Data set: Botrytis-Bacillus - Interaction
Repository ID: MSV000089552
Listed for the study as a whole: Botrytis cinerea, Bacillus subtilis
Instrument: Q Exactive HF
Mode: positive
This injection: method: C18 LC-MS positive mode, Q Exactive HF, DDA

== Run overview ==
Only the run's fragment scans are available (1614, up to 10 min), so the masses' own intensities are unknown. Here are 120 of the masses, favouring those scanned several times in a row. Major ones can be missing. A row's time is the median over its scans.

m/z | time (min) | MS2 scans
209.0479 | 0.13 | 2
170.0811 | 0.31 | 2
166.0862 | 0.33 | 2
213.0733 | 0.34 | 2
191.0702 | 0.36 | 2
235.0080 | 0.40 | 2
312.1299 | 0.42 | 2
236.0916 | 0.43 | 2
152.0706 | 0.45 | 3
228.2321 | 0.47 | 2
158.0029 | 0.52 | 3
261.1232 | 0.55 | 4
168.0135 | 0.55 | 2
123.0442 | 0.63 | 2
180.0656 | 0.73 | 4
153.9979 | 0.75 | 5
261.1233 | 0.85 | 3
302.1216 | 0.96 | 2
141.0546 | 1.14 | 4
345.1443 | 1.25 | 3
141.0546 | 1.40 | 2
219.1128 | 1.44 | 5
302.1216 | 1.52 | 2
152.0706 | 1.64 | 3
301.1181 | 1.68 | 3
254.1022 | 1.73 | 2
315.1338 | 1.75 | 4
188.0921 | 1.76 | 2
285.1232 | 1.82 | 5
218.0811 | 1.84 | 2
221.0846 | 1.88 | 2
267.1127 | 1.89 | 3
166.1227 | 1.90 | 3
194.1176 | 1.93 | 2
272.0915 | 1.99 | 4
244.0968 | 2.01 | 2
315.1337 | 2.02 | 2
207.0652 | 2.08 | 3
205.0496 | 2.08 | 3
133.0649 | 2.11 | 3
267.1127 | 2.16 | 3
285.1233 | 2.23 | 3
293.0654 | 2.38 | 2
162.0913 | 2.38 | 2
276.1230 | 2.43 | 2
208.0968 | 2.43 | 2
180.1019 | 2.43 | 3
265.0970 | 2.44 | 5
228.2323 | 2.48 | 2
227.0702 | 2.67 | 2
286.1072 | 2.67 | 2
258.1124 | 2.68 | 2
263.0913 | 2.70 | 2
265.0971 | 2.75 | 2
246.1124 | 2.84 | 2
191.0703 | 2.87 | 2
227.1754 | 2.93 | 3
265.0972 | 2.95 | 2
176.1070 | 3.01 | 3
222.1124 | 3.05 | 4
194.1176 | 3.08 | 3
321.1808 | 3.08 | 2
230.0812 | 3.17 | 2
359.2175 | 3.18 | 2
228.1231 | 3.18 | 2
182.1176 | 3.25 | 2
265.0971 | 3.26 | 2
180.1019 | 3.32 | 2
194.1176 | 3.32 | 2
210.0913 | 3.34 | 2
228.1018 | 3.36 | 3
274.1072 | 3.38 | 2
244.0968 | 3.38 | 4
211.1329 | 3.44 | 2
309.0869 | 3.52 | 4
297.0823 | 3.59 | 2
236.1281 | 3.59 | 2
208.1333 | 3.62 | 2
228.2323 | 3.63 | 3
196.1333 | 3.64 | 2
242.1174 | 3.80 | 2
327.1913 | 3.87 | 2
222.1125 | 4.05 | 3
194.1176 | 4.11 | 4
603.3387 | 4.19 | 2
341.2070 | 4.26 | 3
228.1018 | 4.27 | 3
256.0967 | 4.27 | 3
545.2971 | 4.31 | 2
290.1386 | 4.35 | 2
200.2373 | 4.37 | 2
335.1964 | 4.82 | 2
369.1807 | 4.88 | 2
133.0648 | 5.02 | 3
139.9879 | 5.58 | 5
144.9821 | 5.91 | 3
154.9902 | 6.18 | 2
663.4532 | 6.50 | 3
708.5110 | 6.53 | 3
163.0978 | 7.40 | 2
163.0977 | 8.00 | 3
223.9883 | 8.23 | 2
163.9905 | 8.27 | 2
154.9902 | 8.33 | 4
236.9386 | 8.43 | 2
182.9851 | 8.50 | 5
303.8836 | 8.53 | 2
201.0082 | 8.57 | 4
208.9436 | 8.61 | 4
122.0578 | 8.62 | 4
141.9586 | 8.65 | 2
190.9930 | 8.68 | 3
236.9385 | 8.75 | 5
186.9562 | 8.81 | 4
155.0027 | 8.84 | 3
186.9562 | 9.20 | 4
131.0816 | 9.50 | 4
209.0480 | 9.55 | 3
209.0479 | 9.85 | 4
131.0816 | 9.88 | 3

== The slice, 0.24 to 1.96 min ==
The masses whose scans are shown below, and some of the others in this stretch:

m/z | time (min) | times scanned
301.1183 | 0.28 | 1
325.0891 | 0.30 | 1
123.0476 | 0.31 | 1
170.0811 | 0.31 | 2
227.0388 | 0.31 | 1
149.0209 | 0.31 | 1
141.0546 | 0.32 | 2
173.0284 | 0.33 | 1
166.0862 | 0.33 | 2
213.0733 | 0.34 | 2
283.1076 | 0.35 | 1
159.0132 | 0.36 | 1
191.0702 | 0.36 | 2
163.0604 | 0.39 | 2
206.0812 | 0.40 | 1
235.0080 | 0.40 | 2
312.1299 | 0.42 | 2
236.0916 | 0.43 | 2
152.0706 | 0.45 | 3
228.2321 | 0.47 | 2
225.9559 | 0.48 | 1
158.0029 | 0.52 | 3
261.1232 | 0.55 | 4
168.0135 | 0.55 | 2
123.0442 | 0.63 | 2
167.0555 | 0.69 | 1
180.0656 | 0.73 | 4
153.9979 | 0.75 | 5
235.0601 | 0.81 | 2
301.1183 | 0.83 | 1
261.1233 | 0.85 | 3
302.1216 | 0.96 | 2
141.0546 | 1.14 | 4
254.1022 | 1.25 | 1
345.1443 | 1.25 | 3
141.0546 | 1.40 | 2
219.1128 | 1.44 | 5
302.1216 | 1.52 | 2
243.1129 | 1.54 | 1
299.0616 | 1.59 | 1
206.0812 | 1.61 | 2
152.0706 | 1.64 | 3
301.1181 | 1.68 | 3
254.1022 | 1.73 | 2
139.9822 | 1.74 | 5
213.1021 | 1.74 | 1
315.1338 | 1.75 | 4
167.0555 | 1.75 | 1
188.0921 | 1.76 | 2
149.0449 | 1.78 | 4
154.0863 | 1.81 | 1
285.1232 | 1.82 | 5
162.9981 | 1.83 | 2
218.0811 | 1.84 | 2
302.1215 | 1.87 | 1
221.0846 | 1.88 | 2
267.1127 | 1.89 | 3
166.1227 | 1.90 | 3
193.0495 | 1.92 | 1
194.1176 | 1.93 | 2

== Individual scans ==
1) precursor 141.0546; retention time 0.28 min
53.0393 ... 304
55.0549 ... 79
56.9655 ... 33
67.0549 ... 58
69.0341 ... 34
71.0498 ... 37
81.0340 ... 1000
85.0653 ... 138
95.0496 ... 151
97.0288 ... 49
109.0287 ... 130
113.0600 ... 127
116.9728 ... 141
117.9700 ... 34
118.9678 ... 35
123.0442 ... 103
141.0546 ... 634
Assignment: Ion C7H9O3+, likely [M+H]+ of C7H8O3; structure open.
Assigned peaks: 141.0546 C7H9O3+ (precursor); 123.0442 C7H7O2+; 113.0600 C6H9O2+; 109.0287 C6H5O2+; 97.0288 C5H5O2+; 95.0496 C6H7O+; 85.0653 C5H9O+; 81.0340 C5H5O+; 67.0549 C5H7+; 55.0549 C4H7+; 53.0393 C4H5+
Chance of each structure for C7H8O3 [M+H]+: COCc1ccc(C=O)o1 10%; 4-methoxycyclohex-4-ene-1,2-dione, COC1=CCC(=O)C(=O)C1 4%; 4-methoxycyclohex-4-ene-1,3-dione, COC1=CCC(=O)CC1=O 3%; none of these 83%

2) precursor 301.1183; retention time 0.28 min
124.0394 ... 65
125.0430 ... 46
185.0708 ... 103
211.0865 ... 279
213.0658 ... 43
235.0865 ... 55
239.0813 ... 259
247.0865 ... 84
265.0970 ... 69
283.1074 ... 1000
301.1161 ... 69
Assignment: Tentatively 3,4,5-trihydroxy-1-(9H-pyrido[3,4-b]indol-1-yl)pentan-1-one, O=C(CC(O)C(O)CO)c1nccc2c1[nH]c1ccccc12 (C16H16N2O4, [M+H]+). Class: Harmala alkaloids.
Assigned peaks: 301.1161 C16H17N2O4+ (precursor); 283.1074 C16H15N2O3+; 265.0970 C16H13N2O2+; 247.0865 C16H11N2O+; 239.0813 C14H11N2O2+; 235.0865 C15H11N2O+; 213.0658 C12H9N2O2+; 211.0865 C13H11N2O+; 185.0708 C11H9N2O+; 124.0394 C6H6NO2+
Chance of each structure for C16H16N2O4 [M+H]+: 3,4,5-trihydroxy-1-(9H-pyrido[3,4-b]indol-1-yl)pentan-1-one, O=C(CC(O)C(O)CO)c1nccc2c1[nH]c1ccccc12 64%; 3,4,5-trihydroxy-2-(9H-pyrido[3,4-b]indol-1-yl)pentanal, O=CC(c1nccc2c1[nH]c1ccccc12)C(O)C(O)CO 3%; none of these 33%

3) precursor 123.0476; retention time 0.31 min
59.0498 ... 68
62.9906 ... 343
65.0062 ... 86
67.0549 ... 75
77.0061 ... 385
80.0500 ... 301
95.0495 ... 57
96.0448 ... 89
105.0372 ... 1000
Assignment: Mass differences fit H2O to 105.0372, C2H6O to 77.0061. No formula scored well. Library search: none.

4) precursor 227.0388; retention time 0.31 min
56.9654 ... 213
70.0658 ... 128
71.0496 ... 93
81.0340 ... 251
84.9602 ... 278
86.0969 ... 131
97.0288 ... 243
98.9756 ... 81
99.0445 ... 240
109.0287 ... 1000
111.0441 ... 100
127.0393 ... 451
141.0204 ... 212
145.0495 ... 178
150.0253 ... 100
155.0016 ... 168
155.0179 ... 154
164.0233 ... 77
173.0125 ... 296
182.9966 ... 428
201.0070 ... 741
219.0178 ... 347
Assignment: Fragments with one fitting formula: 127.0393 C6H7O3+, 111.0441 C6H7O2+, 109.0287 C6H5O2+, 99.0445 C5H7O2+, 97.0288 C5H5O2+, 81.0340 C5H5O+, 71.0496 C4H7O+. No formula scored well. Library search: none.

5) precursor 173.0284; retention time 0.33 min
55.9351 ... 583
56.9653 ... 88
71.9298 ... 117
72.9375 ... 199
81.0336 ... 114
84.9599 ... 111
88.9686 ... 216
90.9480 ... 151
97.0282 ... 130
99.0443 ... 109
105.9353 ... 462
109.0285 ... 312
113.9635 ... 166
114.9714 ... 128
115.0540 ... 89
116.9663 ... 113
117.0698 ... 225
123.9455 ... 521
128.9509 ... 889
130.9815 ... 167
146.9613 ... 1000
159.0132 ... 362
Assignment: Likely inorganic or metal-containing ion.

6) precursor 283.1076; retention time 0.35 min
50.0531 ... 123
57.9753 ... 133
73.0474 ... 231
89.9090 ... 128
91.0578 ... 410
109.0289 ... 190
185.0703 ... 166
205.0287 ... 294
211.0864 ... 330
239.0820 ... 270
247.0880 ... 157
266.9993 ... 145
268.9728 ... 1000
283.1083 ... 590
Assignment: Appears at about the same time as scan 2, and the two masses fit one molecule, C16H16N2O4, as [M+H]+ there and [M+H-H2O]+ here. That would make the ion C16H15N2O3+.

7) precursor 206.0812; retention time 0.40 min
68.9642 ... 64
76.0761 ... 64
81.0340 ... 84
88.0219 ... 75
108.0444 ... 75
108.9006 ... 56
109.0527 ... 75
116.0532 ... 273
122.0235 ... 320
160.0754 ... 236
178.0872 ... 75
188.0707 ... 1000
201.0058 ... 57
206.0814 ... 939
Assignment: Ion C11H12NO3+, likely [M+H]+ of C11H11NO3; structure open.
Assigned peaks: 206.0814 C11H12NO3+ (precursor); 188.0707 C11H10NO2+; 178.0872 C10H12NO2+; 160.0754 C10H10NO+; 122.0235 C6H4NO2+; 108.0444 C6H6NO+; 81.0340 C5H5O+
Chance of each structure for C11H11NO3 [M+H]+: C#CCCC(=O)Nc1c(O)cccc1O (in silico) 14%; 3-[(4-hydroxyanilino)methylidene]oxolan-2-one, O=C1OCCC1=CNc1ccc(O)cc1 5%; none of these 81%

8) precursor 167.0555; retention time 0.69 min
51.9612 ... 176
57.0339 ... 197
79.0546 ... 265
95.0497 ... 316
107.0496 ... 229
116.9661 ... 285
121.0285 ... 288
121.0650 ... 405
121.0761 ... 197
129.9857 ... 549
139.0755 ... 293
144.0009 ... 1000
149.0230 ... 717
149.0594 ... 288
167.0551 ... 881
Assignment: Fragments with one fitting formula: 57.0339 C3H5O+. No formula scored well. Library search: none.

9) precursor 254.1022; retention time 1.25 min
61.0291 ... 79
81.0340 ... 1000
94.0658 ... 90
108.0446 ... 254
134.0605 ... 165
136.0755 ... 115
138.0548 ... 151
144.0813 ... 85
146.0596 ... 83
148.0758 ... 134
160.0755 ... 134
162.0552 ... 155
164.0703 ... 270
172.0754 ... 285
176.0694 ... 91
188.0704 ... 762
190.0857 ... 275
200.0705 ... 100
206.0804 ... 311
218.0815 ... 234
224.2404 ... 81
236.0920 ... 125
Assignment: Ion C12H16NO5+, likely [M+H]+ of C12H15NO5; structure open.
Assigned peaks: 236.0920 C12H14NO4+; 218.0815 C12H12NO3+; 200.0705 C12H10NO2+; 190.0857 C11H12NO2+; 188.0704 C11H10NO2+; 172.0754 C11H10NO+; 164.0703 C9H10NO2+; 162.0552 C9H8NO2+; 160.0755 C10H10NO+; 148.0758 C9H10NO+; 146.0596 C9H8NO+; 144.0813 C10H10N+; 138.0548 C7H8NO2+; 136.0755 C8H10NO+; 134.0605 C8H8NO+; 108.0446 C6H6NO+; 94.0658 C6H8N+; 81.0340 C5H5O+; 61.0291 C2H5O2+
Chance of each structure for C12H15NO5 [M+H]+: O=Cc1ccc2n1CC1(CC(O)C(CO)O1)OC2 27%; O=Cc1ccc2n1CC1(CC(O)C(O)CO1)OC2 15%; O=Cc1ccc2n1CC1(CC2)OC(O)C(CO)O1 5%; none of these 53%

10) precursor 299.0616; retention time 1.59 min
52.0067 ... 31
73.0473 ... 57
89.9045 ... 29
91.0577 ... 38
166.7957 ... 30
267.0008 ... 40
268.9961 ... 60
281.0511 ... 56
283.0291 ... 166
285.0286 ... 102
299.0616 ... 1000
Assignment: Likely metal adduct ion.

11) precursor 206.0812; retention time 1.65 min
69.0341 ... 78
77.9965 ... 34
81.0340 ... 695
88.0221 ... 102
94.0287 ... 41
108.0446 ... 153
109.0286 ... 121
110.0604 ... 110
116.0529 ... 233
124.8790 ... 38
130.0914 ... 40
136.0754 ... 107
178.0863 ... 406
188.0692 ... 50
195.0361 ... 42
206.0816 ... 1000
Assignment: Composition C11H12NO3+; not identified further.
Assigned peaks: 206.0816 C11H12NO3+ (precursor); 178.0863 C10H12NO2+; 136.0754 C8H10NO+; 110.0604 C6H8NO+; 109.0286 C6H5O2+; 108.0446 C6H6NO+; 94.0287 C5H4NO+; 81.0340 C5H5O+; 69.0341 C4H5O+
Chance of each structure for C11H11NO3 [M+H]+: 2-(furan-2-yl)-N-(furan-2-ylmethyl)acetamide, O=C(Cc1ccco1)NCc1ccco1 24%; none of these 76%

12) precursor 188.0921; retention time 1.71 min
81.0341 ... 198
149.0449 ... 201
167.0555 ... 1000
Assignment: Likely siloxane background ion.

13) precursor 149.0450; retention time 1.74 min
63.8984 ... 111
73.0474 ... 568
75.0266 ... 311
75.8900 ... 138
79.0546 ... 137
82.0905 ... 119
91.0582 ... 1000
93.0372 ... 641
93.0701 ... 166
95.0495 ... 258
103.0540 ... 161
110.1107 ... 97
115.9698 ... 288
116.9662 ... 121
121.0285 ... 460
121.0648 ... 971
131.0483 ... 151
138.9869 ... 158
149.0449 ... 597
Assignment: Fragments with one fitting formula: 103.0540 C8H7+, 95.0495 C6H7O+, 79.0546 C6H7+. No formula scored well. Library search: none.

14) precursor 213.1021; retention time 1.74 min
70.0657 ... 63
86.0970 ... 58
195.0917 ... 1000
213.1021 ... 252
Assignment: Ion C13H13N2O+, likely [M+H]+ of C13H12N2O; structure open.
Assigned peaks: 213.1021 C13H13N2O+ (precursor); 195.0917 C13H11N2+; 70.0657 C4H8N+
Chance of each structure for C13H12N2O [M+H]+: Cordysinin C, CC(O)c1nccc2c1[nH]c1ccccc12 17%; 2-(9H-beta-Carbolin-1-yl)ethanol, OCCc1nccc2c1[nH]c1ccccc12 5%; 1-(9H-pyrido[3,4-b]indol-3-yl)ethanol, CC(O)c1cc2c(cn1)[nH]c1ccccc12 3%; none of these 75%

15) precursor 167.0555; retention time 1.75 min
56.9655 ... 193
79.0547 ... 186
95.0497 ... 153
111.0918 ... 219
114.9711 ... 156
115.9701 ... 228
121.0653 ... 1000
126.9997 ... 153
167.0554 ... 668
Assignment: No formula scored well. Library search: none.

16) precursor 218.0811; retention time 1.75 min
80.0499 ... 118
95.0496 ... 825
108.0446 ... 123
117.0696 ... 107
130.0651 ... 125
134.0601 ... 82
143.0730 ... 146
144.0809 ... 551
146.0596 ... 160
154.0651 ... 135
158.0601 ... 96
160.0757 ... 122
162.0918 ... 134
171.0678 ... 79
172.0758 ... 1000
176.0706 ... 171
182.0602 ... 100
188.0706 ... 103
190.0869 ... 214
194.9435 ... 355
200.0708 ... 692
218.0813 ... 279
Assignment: Composition C12H12NO3+; not identified further.
Assigned peaks: 218.0813 C12H12NO3+ (precursor); 200.0708 C12H10NO2+; 190.0869 C11H12NO2+; 188.0706 C11H10NO2+; 182.0602 C12H8NO+; 176.0706 C10H10NO2+; 172.0758 C11H10NO+; 162.0918 C10H12NO+; 160.0757 C10H10NO+; 158.0601 C10H8NO+; 154.0651 C11H8N+; 146.0596 C9H8NO+; 144.0809 C10H10N+; 143.0730 C10H9N+•; 134.0601 C8H8NO+; 130.0651 C9H8N+; 117.0696 C9H9+; 108.0446 C6H6NO+; 95.0496 C6H7O+; 80.0499 C5H6N+

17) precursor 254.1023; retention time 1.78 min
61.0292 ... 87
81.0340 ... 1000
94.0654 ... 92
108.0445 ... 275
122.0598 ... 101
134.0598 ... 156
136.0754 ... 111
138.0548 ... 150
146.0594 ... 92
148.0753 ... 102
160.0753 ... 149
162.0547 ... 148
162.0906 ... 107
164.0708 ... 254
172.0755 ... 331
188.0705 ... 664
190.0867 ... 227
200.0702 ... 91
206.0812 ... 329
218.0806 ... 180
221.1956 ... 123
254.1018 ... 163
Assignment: Ion C12H16NO5+, likely [M+H]+ of C12H15NO5; structure open.
Assigned peaks: 254.1018 C12H16NO5+ (precursor); 206.0812 C11H12NO3+; 200.0702 C12H10NO2+; 190.0867 C11H12NO2+; 188.0705 C11H10NO2+; 172.0755 C11H10NO+; 164.0708 C9H10NO2+; 162.0906 C10H12NO+; 162.0547 C9H8NO2+; 160.0753 C10H10NO+; 148.0753 C9H10NO+; 146.0594 C9H8NO+; 138.0548 C7H8NO2+; 136.0754 C8H10NO+; 134.0598 C8H8NO+; 122.0598 C7H8NO+; 108.0445 C6H6NO+; 94.0654 C6H8N+; 81.0340 C5H5O+; 61.0292 C2H5O2+
Chance of each structure for C12H15NO5 [M+H]+: O=Cc1ccc2n1CC1(CC(O)C(CO)O1)OC2 27%; O=Cc1ccc2n1CC1(CC(O)C(O)CO1)OC2 15%; O=Cc1ccc2n1CC1(CC2)OC(O)C(CO)O1 5%; none of these 53%

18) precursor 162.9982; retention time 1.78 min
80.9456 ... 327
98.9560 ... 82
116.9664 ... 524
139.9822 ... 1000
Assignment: Likely inorganic or metal-containing ion.

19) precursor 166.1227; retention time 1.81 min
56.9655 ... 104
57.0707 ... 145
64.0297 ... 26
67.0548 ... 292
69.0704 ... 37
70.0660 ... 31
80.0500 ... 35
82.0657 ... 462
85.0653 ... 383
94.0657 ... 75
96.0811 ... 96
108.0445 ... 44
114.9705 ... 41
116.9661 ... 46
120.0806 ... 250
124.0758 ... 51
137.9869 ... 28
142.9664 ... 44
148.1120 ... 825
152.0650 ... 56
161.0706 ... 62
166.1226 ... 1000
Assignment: Composition C10H16NO+; not identified further.
Assigned peaks: 166.1226 C10H16NO+ (precursor); 148.1120 C10H14N+; 124.0758 C7H10NO+; 120.0806 C8H10N+; 108.0445 C6H6NO+; 96.0811 C6H10N+; 94.0657 C6H8N+; 85.0653 C5H9O+; 82.0657 C5H8N+; 80.0500 C5H6N+; 69.0704 C5H9+; 67.0548 C5H7+; 57.0707 C4H9+

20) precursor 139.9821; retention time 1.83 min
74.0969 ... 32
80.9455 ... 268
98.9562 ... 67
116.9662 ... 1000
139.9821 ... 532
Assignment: Likely inorganic or metal-containing ion.

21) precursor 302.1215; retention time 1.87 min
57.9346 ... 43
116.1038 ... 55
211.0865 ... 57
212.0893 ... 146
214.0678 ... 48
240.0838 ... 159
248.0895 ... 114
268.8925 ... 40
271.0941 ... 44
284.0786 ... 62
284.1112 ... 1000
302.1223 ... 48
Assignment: Tentative composition C16H17N2O4+. What was isolated is the M+1 isotope of that ion.

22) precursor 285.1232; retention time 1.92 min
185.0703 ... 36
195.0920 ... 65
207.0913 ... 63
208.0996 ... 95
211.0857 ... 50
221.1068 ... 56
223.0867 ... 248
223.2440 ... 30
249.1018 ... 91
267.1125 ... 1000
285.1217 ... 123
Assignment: Tentatively Fusarindole D, O=C(CCC(O)CO)c1nccc2c1[nH]c1ccccc12 or a related isomer (C16H16N2O3, [M+H]+). Class: Harmala alkaloids.
Assigned peaks: 285.1217 C16H17N2O3+ (precursor); 267.1125 C16H15N2O2+; 249.1018 C16H13N2O+; 223.0867 C14H11N2O+; 221.1068 C15H13N2+; 207.0913 C14H11N2+; 195.0920 C13H11N2+
Chance of each structure for C16H16N2O3 [M+H]+: Fusarindole D, O=C(CCC(O)CO)c1nccc2c1[nH]c1ccccc12 31%; Fusarindole E, O=C(c1nccc2c1[nH]c1ccccc12)C(O)CCCO 8%; CC(O)C(O)CC(=O)c1nccc2c1[nH]c1ccccc12 (in silico) 3%; none of these 58%

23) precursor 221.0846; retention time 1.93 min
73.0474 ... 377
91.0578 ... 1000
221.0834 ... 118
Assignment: Likely metal adduct ion. A better scan would help confirm this.

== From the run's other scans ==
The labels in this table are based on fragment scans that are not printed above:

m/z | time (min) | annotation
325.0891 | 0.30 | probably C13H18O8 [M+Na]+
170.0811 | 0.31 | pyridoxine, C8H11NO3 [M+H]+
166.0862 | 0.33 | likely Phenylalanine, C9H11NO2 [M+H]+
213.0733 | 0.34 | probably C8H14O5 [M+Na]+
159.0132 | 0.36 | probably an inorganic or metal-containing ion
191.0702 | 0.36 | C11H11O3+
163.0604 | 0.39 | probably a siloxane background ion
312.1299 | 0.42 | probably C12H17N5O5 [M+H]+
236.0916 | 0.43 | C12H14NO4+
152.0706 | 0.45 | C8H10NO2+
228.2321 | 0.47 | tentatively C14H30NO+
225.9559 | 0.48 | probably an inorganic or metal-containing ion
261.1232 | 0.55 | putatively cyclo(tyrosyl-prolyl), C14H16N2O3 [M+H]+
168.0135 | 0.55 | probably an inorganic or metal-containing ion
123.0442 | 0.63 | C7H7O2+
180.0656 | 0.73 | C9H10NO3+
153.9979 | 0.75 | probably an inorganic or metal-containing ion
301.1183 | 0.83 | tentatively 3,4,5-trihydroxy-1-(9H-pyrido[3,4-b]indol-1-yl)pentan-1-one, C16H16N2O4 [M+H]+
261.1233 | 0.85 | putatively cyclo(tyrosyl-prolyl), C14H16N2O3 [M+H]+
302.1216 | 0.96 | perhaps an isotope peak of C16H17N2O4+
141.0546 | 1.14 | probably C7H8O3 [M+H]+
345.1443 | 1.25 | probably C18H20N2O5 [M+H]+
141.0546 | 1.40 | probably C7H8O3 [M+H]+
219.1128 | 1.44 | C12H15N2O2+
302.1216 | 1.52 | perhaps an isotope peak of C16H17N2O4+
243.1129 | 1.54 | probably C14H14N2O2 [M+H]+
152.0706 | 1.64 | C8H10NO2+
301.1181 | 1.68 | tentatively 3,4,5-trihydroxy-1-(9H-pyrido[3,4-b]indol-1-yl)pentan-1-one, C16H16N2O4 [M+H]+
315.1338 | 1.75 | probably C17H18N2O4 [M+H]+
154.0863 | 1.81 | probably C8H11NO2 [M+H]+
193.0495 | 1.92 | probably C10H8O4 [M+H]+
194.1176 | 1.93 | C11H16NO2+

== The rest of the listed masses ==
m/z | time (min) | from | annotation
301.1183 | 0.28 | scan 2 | tentatively 3,4,5-trihydroxy-1-(9H-pyrido[3,4-b]indol-1-yl)pentan-1-one, C16H16N2O4 [M+H]+
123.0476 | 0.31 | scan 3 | unlabelled
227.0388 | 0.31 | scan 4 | unlabelled
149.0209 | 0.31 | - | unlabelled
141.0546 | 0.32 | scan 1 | probably C7H8O3 [M+H]+
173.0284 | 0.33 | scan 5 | probably an inorganic or metal-containing ion
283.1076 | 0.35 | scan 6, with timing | probably [M+H-H2O]+ of the molecule that gives 301.1183 (C16H16N2O4)
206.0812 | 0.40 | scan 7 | probably C11H11NO3 [M+H]+
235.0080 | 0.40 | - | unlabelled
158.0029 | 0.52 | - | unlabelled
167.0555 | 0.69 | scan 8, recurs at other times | unlabelled (perhaps background, or a peak's tail)
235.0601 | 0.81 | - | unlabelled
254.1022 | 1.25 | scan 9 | probably C12H15NO5 [M+H]+
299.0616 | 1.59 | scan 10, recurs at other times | probably a metal adduct ion (perhaps background, or a peak's tail)
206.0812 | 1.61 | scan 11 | C11H12NO3+
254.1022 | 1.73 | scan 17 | probably C12H15NO5 [M+H]+
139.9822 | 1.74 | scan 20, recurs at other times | probably an inorganic or metal-containing ion (perhaps background, or a peak's tail)
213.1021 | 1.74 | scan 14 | probably C13H12N2O [M+H]+
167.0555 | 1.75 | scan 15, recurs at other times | unlabelled (perhaps background, or a peak's tail)
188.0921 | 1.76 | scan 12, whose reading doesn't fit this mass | unlabelled
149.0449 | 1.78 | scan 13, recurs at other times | unlabelled (perhaps background, or a peak's tail)
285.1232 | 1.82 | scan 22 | tentatively Fusarindole D or an isomer, C16H16N2O3 [M+H]+
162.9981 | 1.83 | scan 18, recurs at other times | probably an inorganic or metal-containing ion (perhaps background, or a peak's tail)
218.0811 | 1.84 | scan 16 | C12H12NO3+
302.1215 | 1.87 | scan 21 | perhaps an isotope peak of C16H17N2O4+
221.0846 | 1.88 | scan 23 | probably a metal adduct ion
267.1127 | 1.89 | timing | probably [M+H-H2O]+ of the molecule that gives 285.1232 (tentatively Fusarindole D or an isomer)
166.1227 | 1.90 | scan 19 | C10H16NO+

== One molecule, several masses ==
- At 0.28 min, 2 masses probably come from one molecule, tentatively 3,4,5-trihydroxy-1-(9H-pyrido[3,4-b]indol-1-yl)pentan-1-one (C16H16N2O4): 301.1183 [M+H]+ and 283.1076 [M+H-H2O]+.
- At 1.82 min, 2 masses probably come from one molecule, tentatively Fusarindole D or an isomer (C16H16N2O3): 285.1232 [M+H]+ and 267.1127 [M+H-H2O]+.